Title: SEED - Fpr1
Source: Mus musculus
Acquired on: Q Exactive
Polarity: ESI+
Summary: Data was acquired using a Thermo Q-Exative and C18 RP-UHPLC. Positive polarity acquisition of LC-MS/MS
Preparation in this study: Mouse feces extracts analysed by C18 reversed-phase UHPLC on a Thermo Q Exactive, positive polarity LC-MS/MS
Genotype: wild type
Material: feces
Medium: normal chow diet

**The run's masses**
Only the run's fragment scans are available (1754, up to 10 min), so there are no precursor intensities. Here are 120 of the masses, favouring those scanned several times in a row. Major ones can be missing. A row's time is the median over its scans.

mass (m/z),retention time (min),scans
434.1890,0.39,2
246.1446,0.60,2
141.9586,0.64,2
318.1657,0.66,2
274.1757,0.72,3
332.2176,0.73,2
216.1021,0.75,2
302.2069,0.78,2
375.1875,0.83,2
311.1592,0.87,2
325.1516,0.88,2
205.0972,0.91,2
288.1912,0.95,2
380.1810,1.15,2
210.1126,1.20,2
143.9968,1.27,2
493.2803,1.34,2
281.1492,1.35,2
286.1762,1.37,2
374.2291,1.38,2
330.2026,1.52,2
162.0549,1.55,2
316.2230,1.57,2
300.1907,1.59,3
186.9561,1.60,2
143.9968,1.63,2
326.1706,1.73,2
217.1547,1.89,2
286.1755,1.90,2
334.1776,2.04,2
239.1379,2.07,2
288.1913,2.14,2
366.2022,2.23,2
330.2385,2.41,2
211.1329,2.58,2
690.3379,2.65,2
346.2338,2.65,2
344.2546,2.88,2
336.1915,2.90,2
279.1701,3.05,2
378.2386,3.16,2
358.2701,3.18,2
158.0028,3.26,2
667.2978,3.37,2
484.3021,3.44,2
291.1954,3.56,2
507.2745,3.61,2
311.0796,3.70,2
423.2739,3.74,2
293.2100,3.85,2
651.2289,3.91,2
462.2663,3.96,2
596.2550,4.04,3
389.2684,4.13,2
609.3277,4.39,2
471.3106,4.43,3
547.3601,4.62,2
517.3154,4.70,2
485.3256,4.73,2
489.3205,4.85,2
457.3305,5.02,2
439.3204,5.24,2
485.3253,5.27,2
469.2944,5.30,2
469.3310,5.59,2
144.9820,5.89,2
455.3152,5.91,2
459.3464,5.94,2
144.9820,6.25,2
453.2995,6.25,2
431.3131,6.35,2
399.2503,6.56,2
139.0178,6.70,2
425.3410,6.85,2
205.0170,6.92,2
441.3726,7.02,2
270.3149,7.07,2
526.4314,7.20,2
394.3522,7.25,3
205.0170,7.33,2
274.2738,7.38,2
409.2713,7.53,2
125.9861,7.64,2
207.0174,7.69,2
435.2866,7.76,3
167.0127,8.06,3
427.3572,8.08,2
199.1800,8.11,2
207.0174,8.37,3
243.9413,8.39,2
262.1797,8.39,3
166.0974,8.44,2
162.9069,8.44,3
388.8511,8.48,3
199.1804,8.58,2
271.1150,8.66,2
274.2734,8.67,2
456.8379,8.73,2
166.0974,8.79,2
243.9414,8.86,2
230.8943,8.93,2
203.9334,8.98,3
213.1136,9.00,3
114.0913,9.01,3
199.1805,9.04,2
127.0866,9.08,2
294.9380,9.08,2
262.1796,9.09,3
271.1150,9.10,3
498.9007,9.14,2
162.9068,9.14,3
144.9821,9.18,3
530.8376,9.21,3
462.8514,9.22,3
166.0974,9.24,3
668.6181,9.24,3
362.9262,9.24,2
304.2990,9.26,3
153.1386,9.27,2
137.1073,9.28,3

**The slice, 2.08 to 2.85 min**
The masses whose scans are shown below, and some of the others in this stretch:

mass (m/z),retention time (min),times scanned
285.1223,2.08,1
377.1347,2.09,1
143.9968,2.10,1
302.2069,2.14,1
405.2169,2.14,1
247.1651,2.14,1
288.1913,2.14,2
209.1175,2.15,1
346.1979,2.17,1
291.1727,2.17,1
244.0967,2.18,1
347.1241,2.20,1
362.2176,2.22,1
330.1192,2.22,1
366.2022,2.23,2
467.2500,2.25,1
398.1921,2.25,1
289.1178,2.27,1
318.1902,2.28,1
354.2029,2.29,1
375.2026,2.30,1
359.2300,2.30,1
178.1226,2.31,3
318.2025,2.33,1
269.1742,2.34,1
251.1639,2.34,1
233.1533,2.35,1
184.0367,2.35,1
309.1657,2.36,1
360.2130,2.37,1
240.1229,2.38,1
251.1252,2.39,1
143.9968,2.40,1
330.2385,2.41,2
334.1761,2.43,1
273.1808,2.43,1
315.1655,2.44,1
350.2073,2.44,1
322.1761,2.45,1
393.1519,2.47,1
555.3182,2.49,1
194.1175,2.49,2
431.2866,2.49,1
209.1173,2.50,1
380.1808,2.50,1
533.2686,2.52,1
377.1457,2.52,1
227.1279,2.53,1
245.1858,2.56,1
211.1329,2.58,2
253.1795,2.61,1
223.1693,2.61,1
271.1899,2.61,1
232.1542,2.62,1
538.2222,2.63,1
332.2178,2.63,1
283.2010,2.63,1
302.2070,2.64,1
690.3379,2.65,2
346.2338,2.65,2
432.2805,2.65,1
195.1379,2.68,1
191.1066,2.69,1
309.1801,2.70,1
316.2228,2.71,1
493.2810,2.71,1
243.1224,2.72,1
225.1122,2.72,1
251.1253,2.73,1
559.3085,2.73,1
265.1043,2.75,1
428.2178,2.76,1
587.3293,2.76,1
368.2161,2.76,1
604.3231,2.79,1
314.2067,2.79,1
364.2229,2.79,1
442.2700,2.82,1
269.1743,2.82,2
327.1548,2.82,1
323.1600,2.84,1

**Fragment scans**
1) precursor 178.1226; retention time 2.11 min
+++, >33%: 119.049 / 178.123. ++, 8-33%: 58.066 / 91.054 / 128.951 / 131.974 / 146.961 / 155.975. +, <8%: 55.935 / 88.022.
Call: The ion is C11H16NO+. Confidence 1.00.
Structure candidates for C11H16NO [M]+, most likely first: (2-formylphenyl)methyl-trimethylazanium, C[N+](C)(C)Cc1ccccc1C=O: 28% | trimethyl(phenacyl)azanium, C[N+](C)(C)CC(=O)c1ccccc1: 17% | (3-formylphenyl)methyl-trimethylazanium, C[N+](C)(C)Cc1cccc(C=O)c1: 11% | (4-formylphenyl)methyl-trimethylazanium, C[N+](C)(C)Cc1ccc(C=O)cc1: 7% | other: 37%
Peaks: 58.066 C3H8N+ | 91.054 C7H7+ | 119.049 C8H7O+ | 178.123 C11H16NO+ (precursor)

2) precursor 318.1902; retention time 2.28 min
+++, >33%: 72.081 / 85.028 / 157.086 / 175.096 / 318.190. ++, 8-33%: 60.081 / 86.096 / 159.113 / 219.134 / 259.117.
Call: [M+H]+ of CAR 8:1;O2, C15H27NO6 (rule-based lipid annotation).
Peaks: 60.081 C3H10N+ | 72.081 C4H10N+ | 85.028 C4H5O2+ | 86.096 C5H12N+ | 157.086 C8H13O3+ | 175.096 C8H15O4+ | 259.117 C12H19O6+ | 318.190 C15H28NO6+ (precursor)

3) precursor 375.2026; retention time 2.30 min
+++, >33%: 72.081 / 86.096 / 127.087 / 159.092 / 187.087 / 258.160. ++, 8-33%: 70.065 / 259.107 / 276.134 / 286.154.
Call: Ion C19H27N4O4+, likely [M+H]+ of C19H26N4O4; structure open. Confidence 1.00. Likely class: Polypeptides.
Structure candidates for C19H26N4O4 [M+H]+, most likely first: CC(NC(=O)C(Cc1c[nH]c2ccccc12)NC(=O)C(N)C(C)C)C(=O)O: 49% | other: 51%
Peaks: 70.065 C4H8N+ | 72.081 C4H10N+ | 86.096 C5H12N+ | 127.087 C6H11N2O+ | 159.092 C10H11N2+ | 187.087 C11H11N2O+ | 258.160 C15H20N3O+ | 259.107 C14H15N2O3+ | 276.134 C14H18N3O3+ | 286.154 C16H20N3O2+

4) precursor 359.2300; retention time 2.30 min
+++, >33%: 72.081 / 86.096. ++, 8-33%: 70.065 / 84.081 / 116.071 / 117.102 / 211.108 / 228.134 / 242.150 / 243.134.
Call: Ion C16H31N4O5+, likely [M+H]+ of C16H30N4O5; structure open. Confidence 0.92.
Peaks: 70.065 C4H8N+ | 72.081 C4H10N+ | 84.081 C5H10N+ | 86.096 C5H12N+ | 116.071 C5H10NO2+ | 117.102 C5H13N2O+ | 211.108 C10H15N2O3+ | 228.134 C10H18N3O3+ | 242.150 C11H20N3O3+ | 243.134 C11H19N2O4+

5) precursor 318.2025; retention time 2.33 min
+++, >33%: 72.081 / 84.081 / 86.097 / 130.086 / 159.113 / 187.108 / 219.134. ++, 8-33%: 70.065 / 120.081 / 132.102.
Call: Ion C14H28N3O5+, likely [M+H]+ of C14H27N3O5; structure open. Confidence 0.95. Likely class: Carboxylic acids and derivatives.
Structure candidates for C14H27N3O5 [M+H]+, most likely first: Ser-Val-Ile, CCC(C)C(NC(=O)C(NC(=O)C(N)CO)C(C)C)C(=O)O: 6% | Ser-Val-Leu, CC(C)CC(NC(=O)C(NC(=O)C(N)CO)C(C)C)C(=O)O: 4% | Ser-Leu-Val, CC(C)CC(NC(=O)C(N)CO)C(=O)NC(C(=O)O)C(C)C: 3% | other: 87%
Peaks: 70.065 C4H8N+ | 72.081 C4H10N+ | 84.081 C5H10N+ | 86.097 C5H12N+ | 120.081 C8H10N+ | 130.086 C6H12NO2+ | 132.102 C6H14NO2+ | 159.113 C7H15N2O2+ | 187.108 C8H15N2O3+ | 219.134 C9H19N2O4+

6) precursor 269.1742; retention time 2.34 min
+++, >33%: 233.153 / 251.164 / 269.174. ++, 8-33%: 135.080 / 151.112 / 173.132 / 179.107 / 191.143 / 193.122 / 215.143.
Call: The ion is C15H25O4+. Confidence 1.00.
Peaks: 135.080 C9H11O+ | 151.112 C10H15O+ | 173.132 C13H17+ | 179.107 C11H15O2+ | 191.143 C13H19O+ | 193.122 C12H17O2+ | 215.143 C15H19O+ | 233.153 C15H21O2+ | 251.164 C15H23O3+ | 269.174 C15H25O4+ (precursor)

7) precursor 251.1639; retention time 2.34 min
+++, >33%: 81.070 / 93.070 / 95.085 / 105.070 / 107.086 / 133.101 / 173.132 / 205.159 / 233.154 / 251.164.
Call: The ion is C15H23O3+. Confidence 1.00.
Peaks: 81.070 C6H9+ | 93.070 C7H9+ | 95.085 C7H11+ | 105.070 C8H9+ | 107.086 C8H11+ | 133.101 C10H13+ | 173.132 C13H17+ | 205.159 C14H21O+ | 233.154 C15H21O2+ | 251.164 C15H23O3+ (precursor)

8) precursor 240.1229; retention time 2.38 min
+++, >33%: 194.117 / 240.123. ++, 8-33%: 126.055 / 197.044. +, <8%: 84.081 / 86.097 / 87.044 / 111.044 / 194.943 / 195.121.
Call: Ion C12H18NO4+, likely [M+H]+ of C12H17NO4; structure open. Confidence 0.98.
Peaks: 84.081 C5H10N+ | 86.097 C5H12N+ | 87.044 C4H7O2+ | 111.044 C6H7O2+ | 126.055 C6H8NO2+ | 194.117 C11H16NO2+ | 240.123 C12H18NO4+ (precursor)

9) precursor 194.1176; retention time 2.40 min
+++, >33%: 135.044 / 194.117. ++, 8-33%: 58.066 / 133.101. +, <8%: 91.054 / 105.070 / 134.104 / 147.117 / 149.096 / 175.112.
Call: The ion is C11H16NO2+. Confidence 1.00.
Peaks: 58.066 C3H8N+ | 91.054 C7H7+ | 105.070 C8H9+ | 133.101 C10H13+ | 135.044 C8H7O2+ | 149.096 C10H13O+ | 194.117 C11H16NO2+ (precursor)

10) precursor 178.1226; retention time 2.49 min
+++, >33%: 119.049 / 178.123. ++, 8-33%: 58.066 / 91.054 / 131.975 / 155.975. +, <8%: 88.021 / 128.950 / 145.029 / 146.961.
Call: The ion is C11H16NO+. Confidence 1.00.
Structure candidates for C11H16NO [M]+, most likely first: (2-formylphenyl)methyl-trimethylazanium, C[N+](C)(C)Cc1ccccc1C=O: 28% | trimethyl(phenacyl)azanium, C[N+](C)(C)CC(=O)c1ccccc1: 17% | (3-formylphenyl)methyl-trimethylazanium, C[N+](C)(C)Cc1cccc(C=O)c1: 11% | (4-formylphenyl)methyl-trimethylazanium, C[N+](C)(C)Cc1ccc(C=O)cc1: 7% | other: 37%
Peaks: 58.066 C3H8N+ | 91.054 C7H7+ | 119.049 C8H7O+ | 178.123 C11H16NO+ (precursor)

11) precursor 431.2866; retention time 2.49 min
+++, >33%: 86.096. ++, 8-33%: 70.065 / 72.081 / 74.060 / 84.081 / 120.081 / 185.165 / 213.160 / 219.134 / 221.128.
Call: Ion C20H39N4O6+, likely [M+H]+ of C20H38N4O6; structure open. Confidence 0.97. Likely class: Polypeptides.
Peaks: 70.065 C4H8N+ | 72.081 C4H10N+ | 74.060 C3H8NO+ | 84.081 C5H10N+ | 86.096 C5H12N+ | 120.081 C8H10N+ | 185.165 C10H21N2O+ | 213.160 C11H21N2O2+ | 219.134 C9H19N2O4+ | 221.128 C12H17N2O2+

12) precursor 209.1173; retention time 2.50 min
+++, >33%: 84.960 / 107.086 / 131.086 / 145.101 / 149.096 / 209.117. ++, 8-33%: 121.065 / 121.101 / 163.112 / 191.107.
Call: The ion is C12H17O3+. Confidence 1.00.
Peaks: 107.086 C8H11+ | 121.065 C8H9O+ | 121.101 C9H13+ | 131.086 C10H11+ | 145.101 C11H13+ | 149.096 C10H13O+ | 163.112 C11H15O+ | 191.107 C12H15O2+ | 209.117 C12H17O3+ (precursor)

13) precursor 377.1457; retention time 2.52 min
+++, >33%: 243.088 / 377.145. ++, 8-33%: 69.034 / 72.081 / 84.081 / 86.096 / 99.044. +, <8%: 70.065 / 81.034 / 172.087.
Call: Tentative: Riboflavin (C17H20N4O6, [M+H]+), Cc1cc2nc3c(O)nc(=O)nc-3n(CC(O)C(O)C(O)CO)c2cc1C, or a close isomer.
Peaks: 69.034 C4H5O+ | 81.034 C5H5O+ | 99.044 C5H7O2+ | 172.087 C10H10N3+ | 243.088 C12H11N4O2+ | 377.145 C17H21N4O6+ (precursor)

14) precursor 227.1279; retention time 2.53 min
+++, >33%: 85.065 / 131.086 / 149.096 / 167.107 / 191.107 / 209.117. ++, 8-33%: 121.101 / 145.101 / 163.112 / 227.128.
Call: C12H18O4, [M+H]+: 12-hydroxyjasmonic acid or an isomer (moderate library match). O=C(O)CC1CCC(=O)C1CC=CCCO. (Fatty Acyls).
Peaks: 85.065 C5H9O+ | 131.086 C10H11+ | 145.101 C11H13+ | 149.096 C10H13O+ | 163.112 C11H15O+ | 167.107 C10H15O2+ | 191.107 C12H15O2+ | 209.117 C12H17O3+ | 227.128 C12H19O4+ (precursor)

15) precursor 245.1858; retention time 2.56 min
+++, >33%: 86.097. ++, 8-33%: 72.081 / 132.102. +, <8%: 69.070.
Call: C12H24N2O3, seen as [M+H]+. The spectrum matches H-Leu-Ile-OH, CCC(C)C(NC(=O)C(N)CC(C)C)C(=O)O (MSI level 2). No standard was run, so an isomer is possible. (Organic acids and derivatives > Carboxylic acids and derivatives).
Peaks: 69.070 C5H9+ | 72.081 C4H10N+ | 86.097 C5H12N+ | 132.102 C6H14NO2+

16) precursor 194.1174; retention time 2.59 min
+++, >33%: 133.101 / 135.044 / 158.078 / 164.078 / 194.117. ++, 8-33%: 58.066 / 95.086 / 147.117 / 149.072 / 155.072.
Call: The ion is C11H16NO2+. Confidence 0.99.
Peaks: 58.066 C3H8N+ | 95.086 C7H11+ | 133.101 C10H13+ | 135.044 C8H7O2+ | 194.117 C11H16NO2+ (precursor)

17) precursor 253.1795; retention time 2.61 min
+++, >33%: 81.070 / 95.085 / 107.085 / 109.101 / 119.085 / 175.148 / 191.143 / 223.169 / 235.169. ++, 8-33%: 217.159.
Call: Ion C15H25O3+, likely [M+H]+ of C15H24O3; structure open. Confidence 0.88.
Peaks: 81.070 C6H9+ | 95.085 C7H11+ | 107.085 C8H11+ | 109.101 C8H13+ | 119.085 C9H11+ | 175.148 C13H19+ | 191.143 C13H19O+ | 217.159 C15H21O+ | 223.169 C14H23O2+ | 235.169 C15H23O2+

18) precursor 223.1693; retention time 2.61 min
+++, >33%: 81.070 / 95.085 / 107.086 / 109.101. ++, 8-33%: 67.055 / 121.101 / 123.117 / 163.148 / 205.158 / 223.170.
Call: The ion is C14H23O2+. Confidence 1.00.
Peaks: 67.055 C5H7+ | 81.070 C6H9+ | 95.085 C7H11+ | 107.086 C8H11+ | 109.101 C8H13+ | 121.101 C9H13+ | 123.117 C9H15+ | 163.148 C12H19+ | 205.158 C14H21O+ | 223.170 C14H23O2+ (precursor)

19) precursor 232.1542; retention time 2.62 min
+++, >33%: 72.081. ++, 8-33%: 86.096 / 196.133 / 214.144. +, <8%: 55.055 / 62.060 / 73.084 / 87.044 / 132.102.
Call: The ion is C11H22NO4+. Confidence 0.99.
Peaks: 55.055 C4H7+ | 62.060 C2H8NO+ | 72.081 C4H10N+ | 86.096 C5H12N+ | 87.044 C4H7O2+ | 132.102 C6H14NO2+ | 196.133 C11H18NO2+ | 214.144 C11H20NO3+

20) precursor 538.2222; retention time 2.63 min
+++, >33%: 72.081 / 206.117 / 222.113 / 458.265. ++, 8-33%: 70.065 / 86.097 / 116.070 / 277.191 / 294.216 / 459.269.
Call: Ion C25H36N3O8S+, likely [M+H]+ of C25H35N3O8S; structure open. Confidence 0.92.
Peaks: 70.065 C4H8N+ | 72.081 C4H10N+ | 86.097 C5H12N+ | 116.070 C5H10NO2+ | 206.117 C12H16NO2+ | 222.113 C12H16NO3+ | 277.191 C16H25N2O2+ | 458.265 C25H36N3O5+

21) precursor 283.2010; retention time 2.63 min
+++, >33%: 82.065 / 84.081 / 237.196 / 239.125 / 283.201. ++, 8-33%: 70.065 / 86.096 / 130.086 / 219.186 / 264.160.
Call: The ion is C15H27N2O3+. Confidence 0.99.
Peaks: 70.065 C4H8N+ | 82.065 C5H8N+ | 84.081 C5H10N+ | 86.096 C5H12N+ | 130.086 C6H12NO2+ | 219.186 C14H23N2+ | 237.196 C14H25N2O+ | 283.201 C15H27N2O3+ (precursor)

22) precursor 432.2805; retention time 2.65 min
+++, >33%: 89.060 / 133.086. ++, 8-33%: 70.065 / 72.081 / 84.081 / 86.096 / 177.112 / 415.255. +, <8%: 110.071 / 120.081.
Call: The ion is C18H42NO10+. Confidence 1.00. Likely class: Organooxygen compounds.
Peaks: 89.060 C4H9O2+ | 133.086 C6H13O3+ | 177.112 C8H17O4+ | 415.255 C18H39O10+

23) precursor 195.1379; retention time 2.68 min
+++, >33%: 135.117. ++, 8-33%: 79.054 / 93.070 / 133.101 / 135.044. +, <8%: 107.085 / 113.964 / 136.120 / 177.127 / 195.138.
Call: The ion is C12H19O2+. Confidence 1.00.
Peaks: 79.054 C6H7+ | 93.070 C7H9+ | 107.085 C8H11+ | 133.101 C10H13+ | 135.117 C10H15+ | 177.127 C12H17O+ | 195.138 C12H19O2+ (precursor)

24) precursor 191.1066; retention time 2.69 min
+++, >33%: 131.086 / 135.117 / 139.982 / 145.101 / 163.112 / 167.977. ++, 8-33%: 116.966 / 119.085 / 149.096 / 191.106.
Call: The ion is C12H15O2+. Confidence 1.00.
Peaks: 119.085 C9H11+ | 131.086 C10H11+ | 135.117 C10H15+ | 145.101 C11H13+ | 149.096 C10H13O+ | 163.112 C11H15O+ | 191.106 C12H15O2+ (precursor)

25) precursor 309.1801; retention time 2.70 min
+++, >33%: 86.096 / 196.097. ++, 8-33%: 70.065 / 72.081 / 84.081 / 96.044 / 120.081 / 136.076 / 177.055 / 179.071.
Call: Ion C16H25N2O4+, likely [M+H]+ of C16H24N2O4; structure open. Confidence 0.84.
Peaks: 70.065 C4H8N+ | 72.081 C4H10N+ | 84.081 C5H10N+ | 86.096 C5H12N+ | 96.044 C5H6NO+ | 120.081 C8H10N+ | 136.076 C8H10NO+ | 177.055 C10H9O3+ | 179.071 C10H11O3+ | 196.097 C10H14NO3+

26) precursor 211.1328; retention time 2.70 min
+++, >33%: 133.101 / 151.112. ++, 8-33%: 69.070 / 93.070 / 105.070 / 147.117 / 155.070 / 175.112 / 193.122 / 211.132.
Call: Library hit: Jasmonic acid; C12H18O3; [M+H]+; C1CC(=O)C(CC=CCC)C1CC(=O)O.
Peaks: 69.070 C5H9+ (piece *CC=CCC) | 93.070 C7H9+ | 105.070 C8H9+ | 133.101 C10H13+ | 147.117 C11H15+ | 151.112 C10H15O+ (piece *C1CCC(=O)C1CC=CCC) | 155.070 C8H11O3+ (piece *CC1C(=O)CCC1CC(=O)O) | 175.112 C12H15O+ | 193.122 C12H17O2+ | 211.132 C12H19O3+ (precursor)

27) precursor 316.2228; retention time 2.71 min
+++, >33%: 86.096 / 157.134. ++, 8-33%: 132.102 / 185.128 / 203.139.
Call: Ion C15H30N3O4+, likely [M+H]+ of C15H29N3O4; structure open. Confidence 0.98.
Structure candidates for C15H29N3O4 [M+H]+, most likely first: Ala-Ile-Ile, CCC(C)C(NC(=O)C(NC(=O)C(C)N)C(C)CC)C(=O)O: 8% | Ala-Ile-Leu, CCC(C)C(NC(=O)C(C)N)C(=O)NC(CC(C)C)C(=O)O: 6% | Ala-Leu-Ile, CCC(C)C(NC(=O)C(CC(C)C)NC(=O)C(C)N)C(=O)O: 5% | Ala-Leu-Leu, CC(C)CC(NC(=O)C(CC(C)C)NC(=O)C(C)N)C(=O)O: 3% | other: 78%
Peaks: 86.096 C5H12N+ | 132.102 C6H14NO2+ | 157.134 C8H17N2O+ | 185.128 C9H17N2O2+ | 203.139 C9H19N2O3+

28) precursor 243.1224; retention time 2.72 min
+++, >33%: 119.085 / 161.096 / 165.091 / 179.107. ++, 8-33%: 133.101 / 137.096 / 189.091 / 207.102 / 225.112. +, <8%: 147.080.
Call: Ion C12H19O5+, likely [M+H]+ of C12H18O5; structure open. Confidence 0.89.
Peaks: 119.085 C9H11+ | 133.101 C10H13+ | 137.096 C9H13O+ | 147.080 C10H11O+ | 161.096 C11H13O+ | 165.091 C10H13O2+ | 179.107 C11H15O2+ | 189.091 C12H13O2+ | 207.102 C12H15O3+ | 225.112 C12H17O4+

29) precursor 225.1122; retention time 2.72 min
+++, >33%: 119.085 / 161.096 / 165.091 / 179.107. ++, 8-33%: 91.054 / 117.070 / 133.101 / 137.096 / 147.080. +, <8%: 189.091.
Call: Appears at about the same time as scan 28, and the two masses fit one molecule, C12H18O5, as [M+H]+ there and [M+H-H2O]+ here. That would make the ion C12H17O4+.
Peaks: 91.054 C7H7+ | 117.070 C9H9+ | 119.085 C9H11+ | 133.101 C10H13+ | 137.096 C9H13O+ | 147.080 C10H11O+ | 161.096 C11H13O+ | 165.091 C10H13O2+ | 179.107 C11H15O2+ | 189.091 C12H13O2+

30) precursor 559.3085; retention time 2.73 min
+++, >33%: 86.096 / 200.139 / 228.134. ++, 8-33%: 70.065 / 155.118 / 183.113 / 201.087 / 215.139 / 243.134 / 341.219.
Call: Ion C24H43N6O9+, likely [M+H]+ of C24H42N6O9; structure open. Confidence 0.91.
Peaks: 70.065 C4H8N+ | 86.096 C5H12N+ | 155.118 C8H15N2O+ | 183.113 C9H15N2O2+ | 200.139 C9H18N3O2+ | 201.087 C8H13N2O4+ | 215.139 C10H19N2O3+ | 228.134 C10H18N3O3+ | 243.134 C11H19N2O4+ | 341.219 C16H29N4O4+

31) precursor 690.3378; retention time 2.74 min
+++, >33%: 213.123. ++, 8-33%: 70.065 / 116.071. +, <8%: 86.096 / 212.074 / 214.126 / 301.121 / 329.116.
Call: The ion is C30H52N5O11S+. Confidence 0.91.
Peaks: 70.065 C4H8N+ | 86.096 C5H12N+ | 116.071 C5H10NO2+ | 212.074 C10H14NO2S+ | 213.123 C10H17N2O3+ | 329.116 C14H21N2O5S+

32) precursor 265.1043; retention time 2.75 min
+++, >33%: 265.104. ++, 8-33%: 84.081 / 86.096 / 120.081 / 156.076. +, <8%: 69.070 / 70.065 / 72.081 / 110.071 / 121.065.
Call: Appears at about the same time as scan 28, and together they fit one molecule, C12H18O5, as [M+H]+ there and [M+Na]+ here. Going by this scan only: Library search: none. Tentative formulas, best first: C10H13N6O3+ 0.50. Low-mass fragments fit 156.076 C6H10N3O2+, 121.065 C8H9O+, 120.081 C8H10N+, 110.071 C5H8N3+, 86.096 C5H12N+, 84.081 C5H10N+, 72.081 C4H10N+, 70.065 C4H8N+, 69.070 C5H9+.

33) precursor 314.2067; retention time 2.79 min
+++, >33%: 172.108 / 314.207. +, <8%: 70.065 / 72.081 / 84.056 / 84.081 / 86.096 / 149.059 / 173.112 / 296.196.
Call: Ion C15H28N3O4+, likely [M+H]+ of C15H27N3O4; structure open. Confidence 0.84.
Structure candidates for C15H27N3O4 [M+H]+, most likely first: CC(C)=CCCC(C(=O)O)C1CN(CC(O)CCO)C(=N)N1: 46% | other: 54%
Peaks: 70.065 C4H8N+ | 72.081 C4H10N+ | 84.056 C3H6N3+ | 84.081 C5H10N+ | 86.096 C5H12N+ | 149.059 C9H9O2+ | 172.108 C7H14N3O2+ | 296.196 C15H26N3O3+ | 314.207 C15H28N3O4+ (precursor)

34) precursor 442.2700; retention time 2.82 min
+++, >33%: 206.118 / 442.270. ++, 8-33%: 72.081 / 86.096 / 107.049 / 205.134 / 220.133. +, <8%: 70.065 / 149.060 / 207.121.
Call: Ion C25H36N3O4+, likely [M+H]+ of C25H35N3O4; structure open. Confidence 0.96. Likely class: Phenols.
Structure candidates for C25H35N3O4 [M+H]+, most likely first: NCCCCN(CCCNC(=O)CCc1ccc(O)cc1)C(=O)CCc1ccc(O)cc1 (in silico): 17% | O=C(CCc1ccc(O)cc1)NCCCCNCCCNC(=O)CCc1ccc(O)cc1 (in silico): 3% | other: 80%
Peaks: 70.065 C4H8N+ | 72.081 C4H10N+ | 86.096 C5H12N+ | 107.049 C7H7O+ | 149.060 C9H9O2+ | 205.134 C12H17N2O+ | 206.118 C12H16NO2+ | 220.133 C13H18NO2+ | 442.270 C25H36N3O4+ (precursor)

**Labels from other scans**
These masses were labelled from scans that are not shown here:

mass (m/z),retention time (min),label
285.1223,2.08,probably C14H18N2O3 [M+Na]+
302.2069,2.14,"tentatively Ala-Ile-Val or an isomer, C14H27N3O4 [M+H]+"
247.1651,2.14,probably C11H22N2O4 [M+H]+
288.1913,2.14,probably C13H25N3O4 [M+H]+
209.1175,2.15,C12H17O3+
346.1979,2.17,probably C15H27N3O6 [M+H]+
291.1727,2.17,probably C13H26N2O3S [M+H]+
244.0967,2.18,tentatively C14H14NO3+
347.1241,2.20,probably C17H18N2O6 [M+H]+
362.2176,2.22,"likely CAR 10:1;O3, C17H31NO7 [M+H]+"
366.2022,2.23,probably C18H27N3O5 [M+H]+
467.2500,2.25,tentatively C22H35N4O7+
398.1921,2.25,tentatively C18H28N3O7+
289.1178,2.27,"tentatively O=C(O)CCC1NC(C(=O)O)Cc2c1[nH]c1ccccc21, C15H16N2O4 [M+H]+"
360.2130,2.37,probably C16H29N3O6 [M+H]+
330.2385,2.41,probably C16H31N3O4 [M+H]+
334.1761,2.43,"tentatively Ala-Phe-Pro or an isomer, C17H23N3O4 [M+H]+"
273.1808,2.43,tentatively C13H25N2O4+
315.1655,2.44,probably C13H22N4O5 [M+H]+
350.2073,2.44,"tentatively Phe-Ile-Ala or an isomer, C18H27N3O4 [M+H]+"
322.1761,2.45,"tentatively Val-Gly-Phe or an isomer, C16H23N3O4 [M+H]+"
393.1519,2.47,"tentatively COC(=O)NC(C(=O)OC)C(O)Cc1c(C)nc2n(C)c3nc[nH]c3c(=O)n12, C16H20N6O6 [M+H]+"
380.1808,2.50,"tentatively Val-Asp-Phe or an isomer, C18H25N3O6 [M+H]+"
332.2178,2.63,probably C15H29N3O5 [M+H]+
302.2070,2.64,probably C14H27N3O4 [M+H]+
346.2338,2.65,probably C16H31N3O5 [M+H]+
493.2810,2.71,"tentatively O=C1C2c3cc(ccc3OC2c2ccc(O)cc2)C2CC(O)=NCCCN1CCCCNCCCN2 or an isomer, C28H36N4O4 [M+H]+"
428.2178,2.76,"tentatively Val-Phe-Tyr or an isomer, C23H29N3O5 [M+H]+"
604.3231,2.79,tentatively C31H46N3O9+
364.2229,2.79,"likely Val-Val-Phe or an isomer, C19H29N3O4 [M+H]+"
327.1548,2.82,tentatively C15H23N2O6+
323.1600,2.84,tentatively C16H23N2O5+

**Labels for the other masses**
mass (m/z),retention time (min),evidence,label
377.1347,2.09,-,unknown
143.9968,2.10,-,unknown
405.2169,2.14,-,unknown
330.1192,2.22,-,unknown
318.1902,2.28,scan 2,"CAR 8:1;O2, C15H27NO6 [M+H]+"
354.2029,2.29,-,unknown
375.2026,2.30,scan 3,probably C19H26N4O4 [M+H]+
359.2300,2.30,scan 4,probably C16H30N4O5 [M+H]+
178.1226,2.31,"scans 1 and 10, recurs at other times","C11H16NO+ (perhaps background, or a peak's tail)"
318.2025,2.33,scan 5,probably C14H27N3O5 [M+H]+
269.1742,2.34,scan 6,C15H25O4+
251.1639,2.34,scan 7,C15H23O3+
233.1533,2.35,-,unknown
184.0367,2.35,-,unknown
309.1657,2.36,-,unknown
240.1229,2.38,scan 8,probably C12H17NO4 [M+H]+
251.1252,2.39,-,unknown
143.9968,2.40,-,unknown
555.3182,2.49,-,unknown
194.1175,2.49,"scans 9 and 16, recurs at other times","C11H16NO2+ (perhaps background, or a peak's tail)"
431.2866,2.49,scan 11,probably C20H38N4O6 [M+H]+
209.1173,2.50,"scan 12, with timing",probably [M+H-H2O]+ of the molecule that gives 227.1279 (tentatively 12-hydroxyjasmonic acid or an isomer)
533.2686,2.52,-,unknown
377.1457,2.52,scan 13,"tentatively Riboflavin or an isomer, C17H20N4O6 [M+H]+"
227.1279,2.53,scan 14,"tentatively 12-hydroxyjasmonic acid or an isomer, C12H18O4 [M+H]+"
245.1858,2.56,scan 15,"putatively H-Leu-Ile-OH or an isomer, C12H24N2O3 [M+H]+"
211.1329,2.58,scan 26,"putatively Jasmonic acid, C12H18O3 [M+H]+"
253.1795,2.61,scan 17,probably C15H24O3 [M+H]+
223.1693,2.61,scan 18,C14H23O2+
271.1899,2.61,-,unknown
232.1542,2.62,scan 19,C11H22NO4+
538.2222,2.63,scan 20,probably C25H35N3O8S [M+H]+
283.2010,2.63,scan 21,C15H27N2O3+
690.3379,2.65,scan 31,C30H52N5O11S+
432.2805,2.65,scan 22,C18H42NO10+
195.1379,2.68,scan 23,C12H19O2+
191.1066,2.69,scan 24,C12H15O2+
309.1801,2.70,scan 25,probably C16H24N2O4 [M+H]+
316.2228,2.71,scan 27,probably C15H29N3O4 [M+H]+
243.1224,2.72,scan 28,probably C12H18O5 [M+H]+
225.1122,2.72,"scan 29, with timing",probably [M+H-H2O]+ of the molecule that gives 243.1224 (C12H18O5)
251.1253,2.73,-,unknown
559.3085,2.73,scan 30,probably C24H42N6O9 [M+H]+
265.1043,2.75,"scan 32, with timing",probably [M+Na]+ of the molecule that gives 243.1224 (C12H18O5)
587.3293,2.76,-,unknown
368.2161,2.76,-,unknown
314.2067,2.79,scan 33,probably C15H27N3O4 [M+H]+
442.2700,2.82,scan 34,probably C25H35N3O4 [M+H]+
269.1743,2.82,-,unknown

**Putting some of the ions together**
- At 2.53 min, 2 masses probably come from one molecule, tentatively 12-hydroxyjasmonic acid or an isomer (C12H18O4): 227.1279 [M+H]+ and 209.1173 [M+H-H2O]+.
- At 2.72 min, 3 masses probably come from one molecule, C12H18O5: 243.1224 [M+H]+, 265.1043 [M+Na]+ and 225.1122 [M+H-H2O]+.